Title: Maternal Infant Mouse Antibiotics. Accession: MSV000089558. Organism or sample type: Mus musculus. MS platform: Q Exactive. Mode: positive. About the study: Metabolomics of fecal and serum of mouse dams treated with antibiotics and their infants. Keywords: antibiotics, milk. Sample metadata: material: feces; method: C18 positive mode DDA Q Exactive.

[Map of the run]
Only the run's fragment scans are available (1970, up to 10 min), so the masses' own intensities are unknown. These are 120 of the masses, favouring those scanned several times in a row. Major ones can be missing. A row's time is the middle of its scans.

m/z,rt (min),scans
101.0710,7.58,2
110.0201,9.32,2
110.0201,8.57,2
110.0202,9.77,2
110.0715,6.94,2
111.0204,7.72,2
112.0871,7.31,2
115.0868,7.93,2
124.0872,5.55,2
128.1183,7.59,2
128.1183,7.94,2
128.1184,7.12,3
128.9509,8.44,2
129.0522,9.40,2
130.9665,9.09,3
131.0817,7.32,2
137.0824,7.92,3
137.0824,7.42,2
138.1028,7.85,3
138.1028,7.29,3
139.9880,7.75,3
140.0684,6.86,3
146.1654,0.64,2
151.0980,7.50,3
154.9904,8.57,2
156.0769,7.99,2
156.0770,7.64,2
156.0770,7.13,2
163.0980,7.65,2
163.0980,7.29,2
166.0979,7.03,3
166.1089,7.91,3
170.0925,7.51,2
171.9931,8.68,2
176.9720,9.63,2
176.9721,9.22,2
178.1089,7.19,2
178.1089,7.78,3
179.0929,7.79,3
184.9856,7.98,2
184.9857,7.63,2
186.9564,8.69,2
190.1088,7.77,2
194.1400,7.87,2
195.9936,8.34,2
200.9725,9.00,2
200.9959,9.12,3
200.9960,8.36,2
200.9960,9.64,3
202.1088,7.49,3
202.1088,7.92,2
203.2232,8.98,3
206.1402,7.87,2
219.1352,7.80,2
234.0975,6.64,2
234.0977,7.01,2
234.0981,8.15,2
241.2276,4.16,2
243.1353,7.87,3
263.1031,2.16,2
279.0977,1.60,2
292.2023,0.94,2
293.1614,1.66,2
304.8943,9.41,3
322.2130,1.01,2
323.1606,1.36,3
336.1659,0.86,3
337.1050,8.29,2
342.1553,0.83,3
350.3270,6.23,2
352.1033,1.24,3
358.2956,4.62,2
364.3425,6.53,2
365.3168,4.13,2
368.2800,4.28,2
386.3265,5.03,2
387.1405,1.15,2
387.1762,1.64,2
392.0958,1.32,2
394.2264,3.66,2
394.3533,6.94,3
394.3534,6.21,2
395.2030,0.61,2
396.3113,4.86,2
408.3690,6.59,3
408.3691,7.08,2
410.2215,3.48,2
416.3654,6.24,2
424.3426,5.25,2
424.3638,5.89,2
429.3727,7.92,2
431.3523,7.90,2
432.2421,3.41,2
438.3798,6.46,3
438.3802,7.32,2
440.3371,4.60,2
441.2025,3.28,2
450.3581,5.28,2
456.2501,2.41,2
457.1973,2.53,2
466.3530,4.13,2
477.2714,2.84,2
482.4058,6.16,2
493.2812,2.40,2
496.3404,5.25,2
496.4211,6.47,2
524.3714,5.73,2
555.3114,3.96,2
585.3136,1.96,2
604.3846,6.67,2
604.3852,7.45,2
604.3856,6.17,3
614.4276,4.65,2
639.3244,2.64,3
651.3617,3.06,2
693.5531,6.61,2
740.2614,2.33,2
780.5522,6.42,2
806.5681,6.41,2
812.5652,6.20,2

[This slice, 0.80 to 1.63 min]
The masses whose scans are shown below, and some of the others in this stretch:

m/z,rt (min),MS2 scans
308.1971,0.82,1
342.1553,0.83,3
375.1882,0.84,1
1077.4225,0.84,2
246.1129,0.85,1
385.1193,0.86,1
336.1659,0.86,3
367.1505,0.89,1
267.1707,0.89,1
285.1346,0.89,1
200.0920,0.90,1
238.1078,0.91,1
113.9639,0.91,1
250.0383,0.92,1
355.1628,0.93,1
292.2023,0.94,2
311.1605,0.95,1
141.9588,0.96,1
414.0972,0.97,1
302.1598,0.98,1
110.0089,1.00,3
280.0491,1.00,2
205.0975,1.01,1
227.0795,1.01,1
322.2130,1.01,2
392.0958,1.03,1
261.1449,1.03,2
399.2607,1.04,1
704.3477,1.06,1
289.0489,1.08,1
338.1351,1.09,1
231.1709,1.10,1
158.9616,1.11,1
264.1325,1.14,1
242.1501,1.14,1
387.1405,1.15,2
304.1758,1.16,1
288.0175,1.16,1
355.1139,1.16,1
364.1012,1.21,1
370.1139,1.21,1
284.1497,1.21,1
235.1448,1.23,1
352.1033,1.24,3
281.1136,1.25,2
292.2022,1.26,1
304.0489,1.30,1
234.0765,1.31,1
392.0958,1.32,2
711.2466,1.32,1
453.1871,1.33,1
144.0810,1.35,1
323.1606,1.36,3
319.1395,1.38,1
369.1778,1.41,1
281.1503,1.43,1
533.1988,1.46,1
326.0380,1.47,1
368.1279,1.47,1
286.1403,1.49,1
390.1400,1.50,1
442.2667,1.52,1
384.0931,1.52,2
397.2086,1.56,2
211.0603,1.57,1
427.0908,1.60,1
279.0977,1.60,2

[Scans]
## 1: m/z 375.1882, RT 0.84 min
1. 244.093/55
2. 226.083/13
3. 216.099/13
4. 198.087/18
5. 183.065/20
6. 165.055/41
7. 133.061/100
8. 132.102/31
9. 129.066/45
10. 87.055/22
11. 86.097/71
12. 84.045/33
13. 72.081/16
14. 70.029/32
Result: Ion C15H27N4O7+, likely [M+H]+ of C15H26N4O7; structure open.
Peak assignments: m/z 70.029 C3H4NO+ | m/z 72.081 C4H10N+ | m/z 84.045 C4H6NO+ | m/z 86.097 C5H12N+ | m/z 87.055 C3H7N2O+ | m/z 129.066 C5H9N2O2+ | m/z 132.102 C6H14NO2+ | m/z 133.061 C4H9N2O3+ | m/z 165.055 C9H9O3+ | m/z 183.065 C9H11O4+ | m/z 198.087 C8H12N3O3+ | m/z 216.099 C8H14N3O4+ | m/z 226.083 C9H12N3O4+ | m/z 244.093 C9H14N3O5+

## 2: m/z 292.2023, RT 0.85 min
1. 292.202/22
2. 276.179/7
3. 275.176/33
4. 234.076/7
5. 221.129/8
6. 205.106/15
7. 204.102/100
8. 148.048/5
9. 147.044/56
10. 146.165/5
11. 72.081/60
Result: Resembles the [M+H]+ spectrum of a known compound (NCCCCNCCCNC(=O)C=Cc1ccccc1, m/z 276.2070); the precursor differs by +O. Ion C16H26N3O2+, neutral C16H25N3O2. Likely change: an extra oxygen (hydroxylated or oxidized form).
Peak assignments: m/z 72.081 C4H10N+ | m/z 147.044 C9H7O2+ | m/z 204.102 C12H14NO2+ loss of C4H12N2 | m/z 221.129 C12H17N2O2+ loss of C4H9N | m/z 275.176 C16H23N2O2+ loss of NH3 | m/z 292.202 C16H26N3O2+ (precursor)

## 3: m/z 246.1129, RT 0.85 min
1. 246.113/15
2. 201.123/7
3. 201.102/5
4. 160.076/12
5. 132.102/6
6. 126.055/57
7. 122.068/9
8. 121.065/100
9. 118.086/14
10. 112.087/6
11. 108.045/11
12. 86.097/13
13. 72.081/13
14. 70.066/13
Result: Ion formula C14H16NO3+; adduct and structure open.
Peak assignments: m/z 70.066 C4H8N+ | m/z 72.081 C4H10N+ | m/z 108.045 C6H6NO+ | m/z 121.065 C8H9O+ | m/z 126.055 C6H8NO2+ | m/z 160.076 C10H10NO+ loss of C4H6O2 | m/z 246.113 C14H16NO3+ (precursor)

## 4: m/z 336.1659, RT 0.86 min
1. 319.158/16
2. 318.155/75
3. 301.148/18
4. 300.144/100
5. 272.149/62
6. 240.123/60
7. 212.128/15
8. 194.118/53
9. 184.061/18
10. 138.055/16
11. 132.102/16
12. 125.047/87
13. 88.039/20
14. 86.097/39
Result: Appears at about the same time as scan 2, and the two masses fit one molecule, C16H25N3O2, as [M+H]+ there and [M+2Na-H]+ here. Without that clue: Ion C14H26NO8+, likely [M+H]+ of C14H25NO8; structure open.
Peak assignments: m/z 86.097 C5H12N+ | m/z 88.039 C3H6NO2+ | m/z 125.047 C6H7NO2+• | m/z 132.102 C6H14NO2+ | m/z 138.055 C7H8NO2+ | m/z 184.061 C8H10NO4+ | m/z 194.118 C11H16NO2+ | m/z 212.128 C11H18NO3+ | m/z 240.123 C12H18NO4+ | m/z 272.149 C13H22NO5+ loss of CH2O2 + H2O | m/z 300.144 C14H22NO6+ loss of 2 H2O | m/z 318.155 C14H24NO7+ loss of H2O

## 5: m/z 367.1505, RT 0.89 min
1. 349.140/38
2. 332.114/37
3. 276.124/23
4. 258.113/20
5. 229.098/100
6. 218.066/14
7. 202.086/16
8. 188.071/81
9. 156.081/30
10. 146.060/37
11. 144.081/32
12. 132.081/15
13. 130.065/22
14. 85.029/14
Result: Level 3: C17H22N2O7 | [M+H]+ | 1-beta-D-Glucopyranosyl-L-tryptophan or isomer | NC(Cc1cn(C2OC(CO)C(O)C(O)C2O)c2ccccc12)C(=O)O.
Peak assignments: m/z 85.029 C4H5O2+ | m/z 130.065 C9H8N+ | m/z 132.081 C9H10N+ | m/z 144.081 C10H10N+ | m/z 146.060 C9H8NO+ | m/z 156.081 C11H10N+ | m/z 188.071 C11H10NO2+ | m/z 202.086 C12H12NO2+ | m/z 218.066 C8H12NO6+ | m/z 229.098 C13H13N2O2+ | m/z 258.113 C15H16NO3+ | m/z 276.124 C15H18NO4+ loss of C2H5NO3 | m/z 332.114 C17H18NO6+ loss of H2O + NH3

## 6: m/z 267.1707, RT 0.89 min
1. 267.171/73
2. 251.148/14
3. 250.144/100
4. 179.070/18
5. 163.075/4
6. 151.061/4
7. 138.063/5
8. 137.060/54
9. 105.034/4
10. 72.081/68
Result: [M+H]+ of C14H22N2O3, probably COc1cc(CCC(=O)NCCCCN)ccc1O.
Chance of each structure for C14H22N2O3 [M+H]+: 76% COc1cc(CCC(=O)NCCCCN)ccc1O | 24% something else
Peak assignments: m/z 72.081 C4H10N+ from *CCCCN | m/z 105.034 C7H5O+ | m/z 137.060 C8H9O2+ from *Cc1ccc(O)c(OC)c1 | m/z 163.075 C10H11O2+ | m/z 179.070 C10H11O3+ from *C(=O)CCc1ccc(O)c(OC)c1 | m/z 250.144 C14H20NO3+ loss of NH3 | m/z 267.171 C14H23N2O3+ (precursor)

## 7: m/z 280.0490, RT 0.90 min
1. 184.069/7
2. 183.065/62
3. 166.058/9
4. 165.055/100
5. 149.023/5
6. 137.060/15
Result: Ion formula probably C9H14NO7S+. Some main peaks are unassigned, so the spectrum may be mixed.

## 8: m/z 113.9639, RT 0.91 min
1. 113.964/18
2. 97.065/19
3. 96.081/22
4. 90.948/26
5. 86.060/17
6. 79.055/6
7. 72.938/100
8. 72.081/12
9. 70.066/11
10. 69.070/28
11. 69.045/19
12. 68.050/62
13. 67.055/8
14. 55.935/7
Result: Likely iron adduct ion: FeC2H4NO+.

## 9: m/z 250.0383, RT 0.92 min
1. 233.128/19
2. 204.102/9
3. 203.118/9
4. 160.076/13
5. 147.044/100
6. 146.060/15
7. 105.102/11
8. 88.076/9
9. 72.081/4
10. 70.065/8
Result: Low-mass fragments fit 88.076 C4H10NO+, 70.065 C4H8N+.

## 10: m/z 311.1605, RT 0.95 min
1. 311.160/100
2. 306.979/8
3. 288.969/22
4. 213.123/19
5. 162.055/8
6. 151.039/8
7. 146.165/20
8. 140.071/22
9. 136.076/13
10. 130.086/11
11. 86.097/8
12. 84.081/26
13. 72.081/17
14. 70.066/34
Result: Ion formula probably C15H23N2O5+.
Peak assignments: m/z 70.066 C4H8N+ | m/z 72.081 C4H10N+ | m/z 84.081 C5H10N+ | m/z 86.097 C5H12N+ | m/z 130.086 C6H12NO2+ | m/z 136.076 C8H10NO+ | m/z 140.071 C7H10NO2+ | m/z 151.039 C8H7O3+ | m/z 162.055 C9H8NO2+ | m/z 213.123 C10H17N2O3+ loss of C5H6O2 | m/z 311.160 C15H23N2O5+ (precursor)

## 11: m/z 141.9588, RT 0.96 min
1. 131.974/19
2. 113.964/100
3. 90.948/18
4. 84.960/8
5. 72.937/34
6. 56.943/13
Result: Reads as inorganic or metal-containing ion.

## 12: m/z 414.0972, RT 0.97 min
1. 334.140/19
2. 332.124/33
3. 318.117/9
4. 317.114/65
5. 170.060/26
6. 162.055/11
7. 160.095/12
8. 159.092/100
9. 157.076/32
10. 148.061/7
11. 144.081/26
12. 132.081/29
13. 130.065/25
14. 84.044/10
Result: Ion C16H20N3O8S+, likely [M+H]+ of C16H19N3O8S; structure open. Class: Carboxylic acids and derivatives.
Chance of each structure for C16H19N3O8S [M+H]+: 7% O=C(O)CCC(NC(=O)C(Cc1c[nH]c2ccccc12)NS(=O)(=O)O)C(=O)O (in silico) | 4% NC(Cc1c[nH]c2ccccc12)C(=O)NC(CCC(=O)OS(=O)(=O)O)C(=O)O (in silico) | 3% NC(Cc1cn(S(=O)(=O)O)c2ccccc12)C(=O)NC(CCC(=O)O)C(=O)O (in silico) | 86% something else
Peak assignments: m/z 84.044 C4H6NO+ | m/z 130.065 C9H8N+ | m/z 132.081 C9H10N+ | m/z 144.081 C10H10N+ | m/z 148.061 C5H10NO4+ | m/z 157.076 C10H9N2+ | m/z 159.092 C10H11N2+ | m/z 162.055 C9H8NO2+ | m/z 317.114 C16H17N2O5+ loss of H3NO3S | m/z 332.124 C16H18N3O5+ loss of H2O3S | m/z 334.140 C16H20N3O5+ loss of SO3

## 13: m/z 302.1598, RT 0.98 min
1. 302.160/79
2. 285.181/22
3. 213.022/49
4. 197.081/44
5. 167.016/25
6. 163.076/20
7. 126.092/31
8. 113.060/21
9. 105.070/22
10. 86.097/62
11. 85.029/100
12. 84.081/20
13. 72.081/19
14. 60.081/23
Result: acylcarnitine; CAR 7:2;O2; C14H23NO6; [M+H]+.
Peak assignments: m/z 60.081 C3H10N+ | m/z 72.081 C4H10N+ | m/z 84.081 C5H10N+ | m/z 85.029 C4H5O2+ | m/z 86.097 C5H12N+ | m/z 105.070 C8H9+ | m/z 113.060 C6H9O2+ | m/z 126.092 C7H12NO+ | m/z 163.076 C10H11O2+ | m/z 197.081 C10H13O4+ | m/z 302.160 C14H24NO6+ (precursor)

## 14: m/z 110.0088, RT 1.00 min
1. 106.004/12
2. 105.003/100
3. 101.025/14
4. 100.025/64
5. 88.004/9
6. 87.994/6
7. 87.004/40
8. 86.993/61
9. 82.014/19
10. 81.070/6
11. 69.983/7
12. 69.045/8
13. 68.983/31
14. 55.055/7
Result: Likely magnesium adduct ion: MgC3H4NO2+.

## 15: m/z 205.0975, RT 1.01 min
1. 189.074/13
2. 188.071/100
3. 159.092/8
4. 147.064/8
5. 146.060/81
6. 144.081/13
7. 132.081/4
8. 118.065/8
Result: Neutral formula C11H12N2O2 ([M+H]+); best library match Tryptophan, SMILES c1cccc2c(CC(N)C(=O)O)c[nH]c12. The isomer O=C(O)CNCc1c[nH]c2ccccc12 fits about as well.
Peak assignments: m/z 118.065 C8H8N+ loss of C3H5NO2 | m/z 132.081 C9H10N+ loss of C2H3NO2 | m/z 144.081 C10H10N+ loss of CH3NO2 | m/z 146.060 C9H8NO+ loss of C2H5NO | m/z 159.092 C10H11N2+ loss of CH2O2 | m/z 188.071 C11H10NO2+ loss of NH3

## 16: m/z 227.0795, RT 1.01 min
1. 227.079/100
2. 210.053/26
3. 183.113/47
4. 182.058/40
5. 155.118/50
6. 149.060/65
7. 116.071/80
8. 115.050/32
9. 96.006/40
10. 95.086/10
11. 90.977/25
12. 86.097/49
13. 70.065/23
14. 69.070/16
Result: Comes out with scan 15, and the two masses fit one molecule, C11H12N2O2, as [M+H]+ there and [M+Na]+ here. [M+Na]+ of C11H12N2O2; best candidate, uncertain: Tryptophan, NC(Cc1c[nH]c2ccccc12)C(=O)O. This scan alone may not settle the call.
Chance of each structure for C11H12N2O2 [M+Na]+: 67% Tryptophan, NC(Cc1c[nH]c2ccccc12)C(=O)O | 3% Isotryptophan, NC(Cc1cc2ccccc2[nH]1)C(=O)O | 30% something else
Peak assignments: m/z 69.070 C5H9+ | m/z 70.065 C4H8N+ | m/z 95.086 C7H11+ | m/z 96.006 C2H3NNaO2+ | m/z 115.050 C4H7N2O2+ | m/z 116.071 C5H10NO2+ | m/z 149.060 C9H9O2+ loss of C2H3N2Na | m/z 182.058 C10H9NNaO+ loss of CH3NO | m/z 210.053 C11H9NNaO2+ loss of NH3 | m/z 227.079 C11H12N2NaO2+ (precursor)

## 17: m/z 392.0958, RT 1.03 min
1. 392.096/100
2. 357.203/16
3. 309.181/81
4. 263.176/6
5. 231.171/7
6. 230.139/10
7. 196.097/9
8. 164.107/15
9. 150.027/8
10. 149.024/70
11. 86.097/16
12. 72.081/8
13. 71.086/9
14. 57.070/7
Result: Ion C16H19NNaO9+, likely [M+Na]+ of C16H19NO9; structure open. Another ion of the same compound would help confirm this.
Peak assignments: m/z 57.070 C4H9+ | m/z 71.086 C5H11+ | m/z 72.081 C4H10N+ | m/z 86.097 C5H12N+ | m/z 149.024 C8H5O3+ | m/z 164.107 C10H14NO+ | m/z 196.097 C10H14NO3+ | m/z 392.096 C16H19NNaO9+ (precursor)

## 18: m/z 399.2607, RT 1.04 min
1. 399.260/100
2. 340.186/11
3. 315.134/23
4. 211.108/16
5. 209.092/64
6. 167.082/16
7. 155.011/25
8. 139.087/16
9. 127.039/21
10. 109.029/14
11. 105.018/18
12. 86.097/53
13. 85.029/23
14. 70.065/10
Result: Low-mass fragments fit 167.082 C8H11N2O2+, 139.087 C7H11N2O+, 127.039 C6H7O3+, 109.029 C6H5O2+, 105.018 C3H5O4+, 86.097 C5H12N+, 85.029 C4H5O2+, 70.065 C4H8N+. Possible markers: 86.097 (leucine or isoleucine immonium), 70.065 (proline immonium).

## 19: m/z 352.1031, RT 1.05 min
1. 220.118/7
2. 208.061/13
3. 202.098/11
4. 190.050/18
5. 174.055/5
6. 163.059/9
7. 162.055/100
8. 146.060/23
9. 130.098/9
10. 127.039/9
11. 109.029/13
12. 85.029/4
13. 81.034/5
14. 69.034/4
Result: Ion formula probably C16H18NO8+.
Peak assignments: m/z 69.034 C4H5O+ | m/z 81.034 C5H5O+ | m/z 85.029 C4H5O2+ | m/z 109.029 C6H5O2+ | m/z 127.039 C6H7O3+ | m/z 146.060 C9H8NO+ | m/z 162.055 C9H8NO2+ | m/z 174.055 C10H8NO2+ | m/z 190.050 C10H8NO3+ | m/z 208.061 C10H10NO4+

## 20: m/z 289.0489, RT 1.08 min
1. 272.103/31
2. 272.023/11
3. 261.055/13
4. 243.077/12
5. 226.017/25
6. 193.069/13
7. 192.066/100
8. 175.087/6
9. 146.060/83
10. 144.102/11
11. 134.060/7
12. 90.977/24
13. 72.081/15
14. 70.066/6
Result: [M+NH4]+ of C10H9NO6S; best candidate, uncertain: O=C(O)Cc1c[nH]c2ccc(OS(=O)(=O)O)cc12.
Chance of each structure for C10H9NO6S [M+NH4]+: 59% O=C(O)Cc1c[nH]c2ccc(OS(=O)(=O)O)cc12 | 41% something else
Peak assignments: m/z 70.066 C4H8N+ | m/z 72.081 C4H10N+ | m/z 134.060 C8H8NO+ | m/z 146.060 C9H8NO+ | m/z 192.066 C10H10NO3+ loss of H3NO3S | m/z 226.017 C9H8NO4S+ loss of CH5NO2 | m/z 261.055 C9H13N2O5S+ loss of CO | m/z 272.023 C10H10NO6S+ loss of NH3

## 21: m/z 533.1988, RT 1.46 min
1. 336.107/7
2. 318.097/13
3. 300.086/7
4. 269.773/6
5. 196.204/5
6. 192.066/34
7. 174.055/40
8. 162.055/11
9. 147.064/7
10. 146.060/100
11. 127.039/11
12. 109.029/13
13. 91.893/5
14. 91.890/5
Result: Ion C22H33N2O13+, likely [M+NH4]+ of C22H29NO13; structure open.
Peak assignments: m/z 109.029 C6H5O2+ | m/z 127.039 C6H7O3+ | m/z 146.060 C9H8NO+ | m/z 162.055 C9H8NO2+ | m/z 174.055 C10H8NO2+ | m/z 192.066 C10H10NO3+ | m/z 336.107 C16H18NO7+

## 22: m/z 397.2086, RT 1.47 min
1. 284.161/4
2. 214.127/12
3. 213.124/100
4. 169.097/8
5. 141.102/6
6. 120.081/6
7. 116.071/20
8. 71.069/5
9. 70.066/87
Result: Ion C18H29N4O6+, likely [M+H]+ of C18H28N4O6; structure open.
Chance of each structure for C18H28N4O6 [M+H]+: 13% CC(=O)NC(C)C(=O)NC(C)C(=O)N1CCCC1C(=O)N1CCCC1C(=O)O (in silico) | 87% something else
Peak assignments: m/z 70.066 C4H8N+ | m/z 116.071 C5H10NO2+ | m/z 120.081 C8H10N+ | m/z 141.102 C7H13N2O+ | m/z 169.097 C8H13N2O2+ | m/z 213.124 C10H17N2O3+ | m/z 284.161 C13H22N3O4+

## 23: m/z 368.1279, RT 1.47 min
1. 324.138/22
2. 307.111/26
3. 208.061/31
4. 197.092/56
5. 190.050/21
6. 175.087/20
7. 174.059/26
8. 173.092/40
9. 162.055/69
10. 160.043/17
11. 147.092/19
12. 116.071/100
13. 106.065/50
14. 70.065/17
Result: Ion C16H22N3O5S+, likely [M+H]+ of C16H21N3O5S; structure open. Class: Carboxylic acids and derivatives.
Chance of each structure for C16H21N3O5S [M+H]+: 48% CC1(C)SC(C(NC(=O)C(N)c2ccccc2)C(=O)O)NC1C(=O)O | 52% something else
Peak assignments: m/z 70.065 C4H8N+ | m/z 106.065 C7H8N+ | m/z 116.071 C5H10NO2+ | m/z 147.092 C9H11N2+ | m/z 160.043 C6H10NO2S+ | m/z 162.055 C9H8NO2+ | m/z 173.092 C7H13N2O3+ | m/z 174.059 C7H12NO2S+ | m/z 175.087 C10H11N2O+ | m/z 190.050 C10H8NO3+ | m/z 197.092 C9H13N2O3+ | m/z 208.061 C10H10NO4+ | m/z 307.111 C15H19N2O3S+ loss of CH3NO2 | m/z 324.138 C15H22N3O3S+ loss of CO2

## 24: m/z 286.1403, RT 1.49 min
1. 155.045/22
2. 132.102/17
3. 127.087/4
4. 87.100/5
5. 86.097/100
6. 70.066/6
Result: Ion C12H20N3O5+, likely [M+H]+ of C12H19N3O5; structure open.
Chance of each structure for C12H19N3O5 [M+H]+: 26% CC(C)CC(NC(=O)CCC1NC(=O)NC1=O)C(=O)O | 74% something else
Peak assignments: m/z 70.066 C4H8N+ | m/z 86.097 C5H12N+ | m/z 127.087 C6H11N2O+ | m/z 132.102 C6H14NO2+ | m/z 155.045 C6H7N2O3+

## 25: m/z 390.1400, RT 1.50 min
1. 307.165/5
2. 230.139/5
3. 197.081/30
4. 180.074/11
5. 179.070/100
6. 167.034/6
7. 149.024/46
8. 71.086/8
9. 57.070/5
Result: Ion C16H24NO10+, likely [M+NH4]+ of C16H20O10; structure open. Class: Organooxygen compounds.
Peak assignments: m/z 57.070 C4H9+ | m/z 71.086 C5H11+ | m/z 149.024 C8H5O3+ | m/z 167.034 C8H7O4+ | m/z 179.070 C10H11O3+ | m/z 197.081 C10H13O4+ | m/z 230.139 C11H20NO4+

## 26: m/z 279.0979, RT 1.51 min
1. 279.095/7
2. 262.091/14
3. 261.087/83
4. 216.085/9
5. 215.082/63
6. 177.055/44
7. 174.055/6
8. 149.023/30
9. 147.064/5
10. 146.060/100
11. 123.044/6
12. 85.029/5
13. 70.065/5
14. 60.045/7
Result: Ion C13H15N2O5+, likely [M+H]+ of C13H14N2O5; structure open.
Chance of each structure for C13H14N2O5 [M+H]+: 6% O=C(Cc1c[nH]c2cc(O)ccc12)NC(CO)C(=O)O (in silico) | 4% O=C(Cc1c[nH]c2ccc(O)cc12)NC(CO)C(=O)O (in silico) | 90% something else
Peak assignments: m/z 60.045 C2H6NO+ | m/z 70.065 C4H8N+ | m/z 85.029 C4H5O2+ | m/z 123.044 C7H7O2+ | m/z 146.060 C9H8NO+ | m/z 149.023 C8H5O3+ | m/z 174.055 C10H8NO2+ | m/z 177.055 C10H9O3+ | m/z 215.082 C12H11N2O2+ loss of CH2O2 + H2O | m/z 261.087 C13H13N2O4+ loss of H2O | m/z 279.095 C13H15N2O5+ (precursor)

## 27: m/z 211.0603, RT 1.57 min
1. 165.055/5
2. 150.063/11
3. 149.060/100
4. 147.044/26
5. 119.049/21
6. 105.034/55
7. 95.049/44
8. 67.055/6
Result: Ion formula C10H11O5+; adduct and structure open.
Peak assignments: m/z 67.055 C5H7+ | m/z 95.049 C6H7O+ | m/z 105.034 C7H5O+ | m/z 119.049 C8H7O+ loss of C2H4O4 | m/z 147.044 C9H7O2+ loss of CH2O2 + H2O | m/z 149.060 C9H9O2+ loss of CH2O3 | m/z 165.055 C9H9O3+ loss of CH2O2

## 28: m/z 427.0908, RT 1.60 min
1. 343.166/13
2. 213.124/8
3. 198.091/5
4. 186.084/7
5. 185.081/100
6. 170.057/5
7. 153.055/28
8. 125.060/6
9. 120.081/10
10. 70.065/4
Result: Ion C15H23O12S+, likely [M+H]+ of C15H22O12S; structure open.
Chance of each structure for C15H22O12S [M+H]+: 7% COc1cc(OC2OC(COS(=O)(=O)O)C(O)C(O)C2O)cc(OC)c1OC | 4% COc1cc(OC2OC(CO)C(OS(=O)(=O)O)C(O)C2O)cc(OC)c1OC (in silico) | 89% something else
Peak assignments: m/z 125.060 C7H9O2+ | m/z 153.055 C8H9O3+ | m/z 185.081 C9H13O4+

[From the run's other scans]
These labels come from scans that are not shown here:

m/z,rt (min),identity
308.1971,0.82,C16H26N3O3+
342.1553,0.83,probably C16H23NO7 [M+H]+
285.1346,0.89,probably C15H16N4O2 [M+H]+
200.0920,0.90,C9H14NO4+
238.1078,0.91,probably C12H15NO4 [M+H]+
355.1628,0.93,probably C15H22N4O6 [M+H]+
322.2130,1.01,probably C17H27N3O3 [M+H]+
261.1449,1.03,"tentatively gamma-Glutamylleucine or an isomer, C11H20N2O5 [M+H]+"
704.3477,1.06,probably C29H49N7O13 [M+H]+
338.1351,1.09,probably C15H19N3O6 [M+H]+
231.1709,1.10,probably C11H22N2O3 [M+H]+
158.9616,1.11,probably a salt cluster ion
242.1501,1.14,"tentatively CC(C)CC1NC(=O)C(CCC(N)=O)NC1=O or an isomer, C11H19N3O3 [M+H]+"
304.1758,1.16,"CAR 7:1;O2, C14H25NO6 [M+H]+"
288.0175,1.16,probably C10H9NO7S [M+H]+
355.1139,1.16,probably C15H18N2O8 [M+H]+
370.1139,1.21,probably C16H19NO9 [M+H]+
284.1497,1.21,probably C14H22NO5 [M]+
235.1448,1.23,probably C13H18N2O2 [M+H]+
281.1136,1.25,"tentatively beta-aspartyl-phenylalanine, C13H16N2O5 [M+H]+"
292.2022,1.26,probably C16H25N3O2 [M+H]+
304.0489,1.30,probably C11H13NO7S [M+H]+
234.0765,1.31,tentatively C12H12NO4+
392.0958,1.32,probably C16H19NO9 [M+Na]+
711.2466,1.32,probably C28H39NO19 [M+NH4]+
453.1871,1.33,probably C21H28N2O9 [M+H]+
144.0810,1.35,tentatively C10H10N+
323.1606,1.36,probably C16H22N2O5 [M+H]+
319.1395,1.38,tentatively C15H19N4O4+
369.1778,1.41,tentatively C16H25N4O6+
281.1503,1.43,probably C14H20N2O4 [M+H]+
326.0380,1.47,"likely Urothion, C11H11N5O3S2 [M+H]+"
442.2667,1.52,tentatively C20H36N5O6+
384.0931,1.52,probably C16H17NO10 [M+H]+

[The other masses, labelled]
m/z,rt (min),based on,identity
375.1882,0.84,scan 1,probably C15H26N4O7 [M+H]+
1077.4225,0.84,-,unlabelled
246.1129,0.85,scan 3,C14H16NO3+
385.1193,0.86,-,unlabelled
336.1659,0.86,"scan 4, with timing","probably C14H25NO8 [M+H]+, though it may just be [M+2Na-H]+ of the molecule that gives 292.2023 (C16H25N3O2)"
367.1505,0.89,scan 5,"tentatively 1-beta-D-Glucopyranosyl-L-tryptophan or an isomer, C17H22N2O7 [M+H]+"
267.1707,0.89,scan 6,"likely COc1cc(CCC(=O)NCCCCN)ccc1O, C14H22N2O3 [M+H]+"
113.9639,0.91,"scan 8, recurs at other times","probably an iron adduct ion (perhaps background, or a peak's tail)"
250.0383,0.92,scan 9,unlabelled
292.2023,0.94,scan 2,probably C16H25N3O2 [M+H]+
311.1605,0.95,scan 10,tentatively C15H23N2O5+
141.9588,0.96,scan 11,probably an inorganic or metal-containing ion
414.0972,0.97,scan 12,probably C16H19N3O8S [M+H]+
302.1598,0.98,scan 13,"CAR 7:2;O2, C14H23NO6 [M+H]+"
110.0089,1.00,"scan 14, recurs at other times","probably a magnesium adduct ion (perhaps background, or a peak's tail)"
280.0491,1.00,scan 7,tentatively C9H14NO7S+ (the spectrum may be mixed)
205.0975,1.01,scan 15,"putatively Tryptophan or an isomer, C11H12N2O2 [M+H]+"
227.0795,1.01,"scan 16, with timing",probably [M+Na]+ of the molecule that gives 205.0975 (putatively Tryptophan or an isomer)
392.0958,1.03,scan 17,probably C16H19NO9 [M+Na]+
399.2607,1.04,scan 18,unlabelled
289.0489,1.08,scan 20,"tentatively O=C(O)Cc1c[nH]c2ccc(OS(=O)(=O)O)cc12, C10H9NO6S [M+NH4]+"
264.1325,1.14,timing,probably [M+Na]+ of the molecule that gives 242.1501 (tentatively CC(C)CC1NC(=O)C(CCC(N)=O)NC1=O or an isomer)
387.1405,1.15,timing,probably [M+NH4]+ of the molecule that gives 370.1139 (C16H19NO9)
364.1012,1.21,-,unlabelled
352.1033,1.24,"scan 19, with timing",probably [M+H-H2O]+ of the molecule that gives 370.1139 (C16H19NO9)
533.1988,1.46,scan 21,probably C22H29NO13 [M+NH4]+
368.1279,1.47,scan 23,probably C16H21N3O5S [M+H]+
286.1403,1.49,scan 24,probably C12H19N3O5 [M+H]+
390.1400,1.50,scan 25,probably C16H20O10 [M+NH4]+
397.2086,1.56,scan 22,probably C18H28N4O6 [M+H]+
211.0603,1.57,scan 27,C10H11O5+
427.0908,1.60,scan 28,probably C15H22O12S [M+H]+
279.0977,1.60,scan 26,probably C13H14N2O5 [M+H]+

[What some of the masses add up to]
- At 1.01 min, 2 masses probably come from one molecule, putatively Tryptophan or an isomer (C11H12N2O2): 205.0975 [M+H]+ and 227.0795 [M+Na]+.
- At 1.14 min, 2 masses probably come from one molecule, tentatively CC(C)CC1NC(=O)C(CCC(N)=O)NC1=O or an isomer (C11H19N3O3): 242.1501 [M+H]+ and 264.1325 [M+Na]+.
- At 1.21 min, 3 masses probably come from one molecule, C16H19NO9: 370.1139 [M+H]+, 387.1405 [M+NH4]+ and 352.1033 [M+H-H2O]+.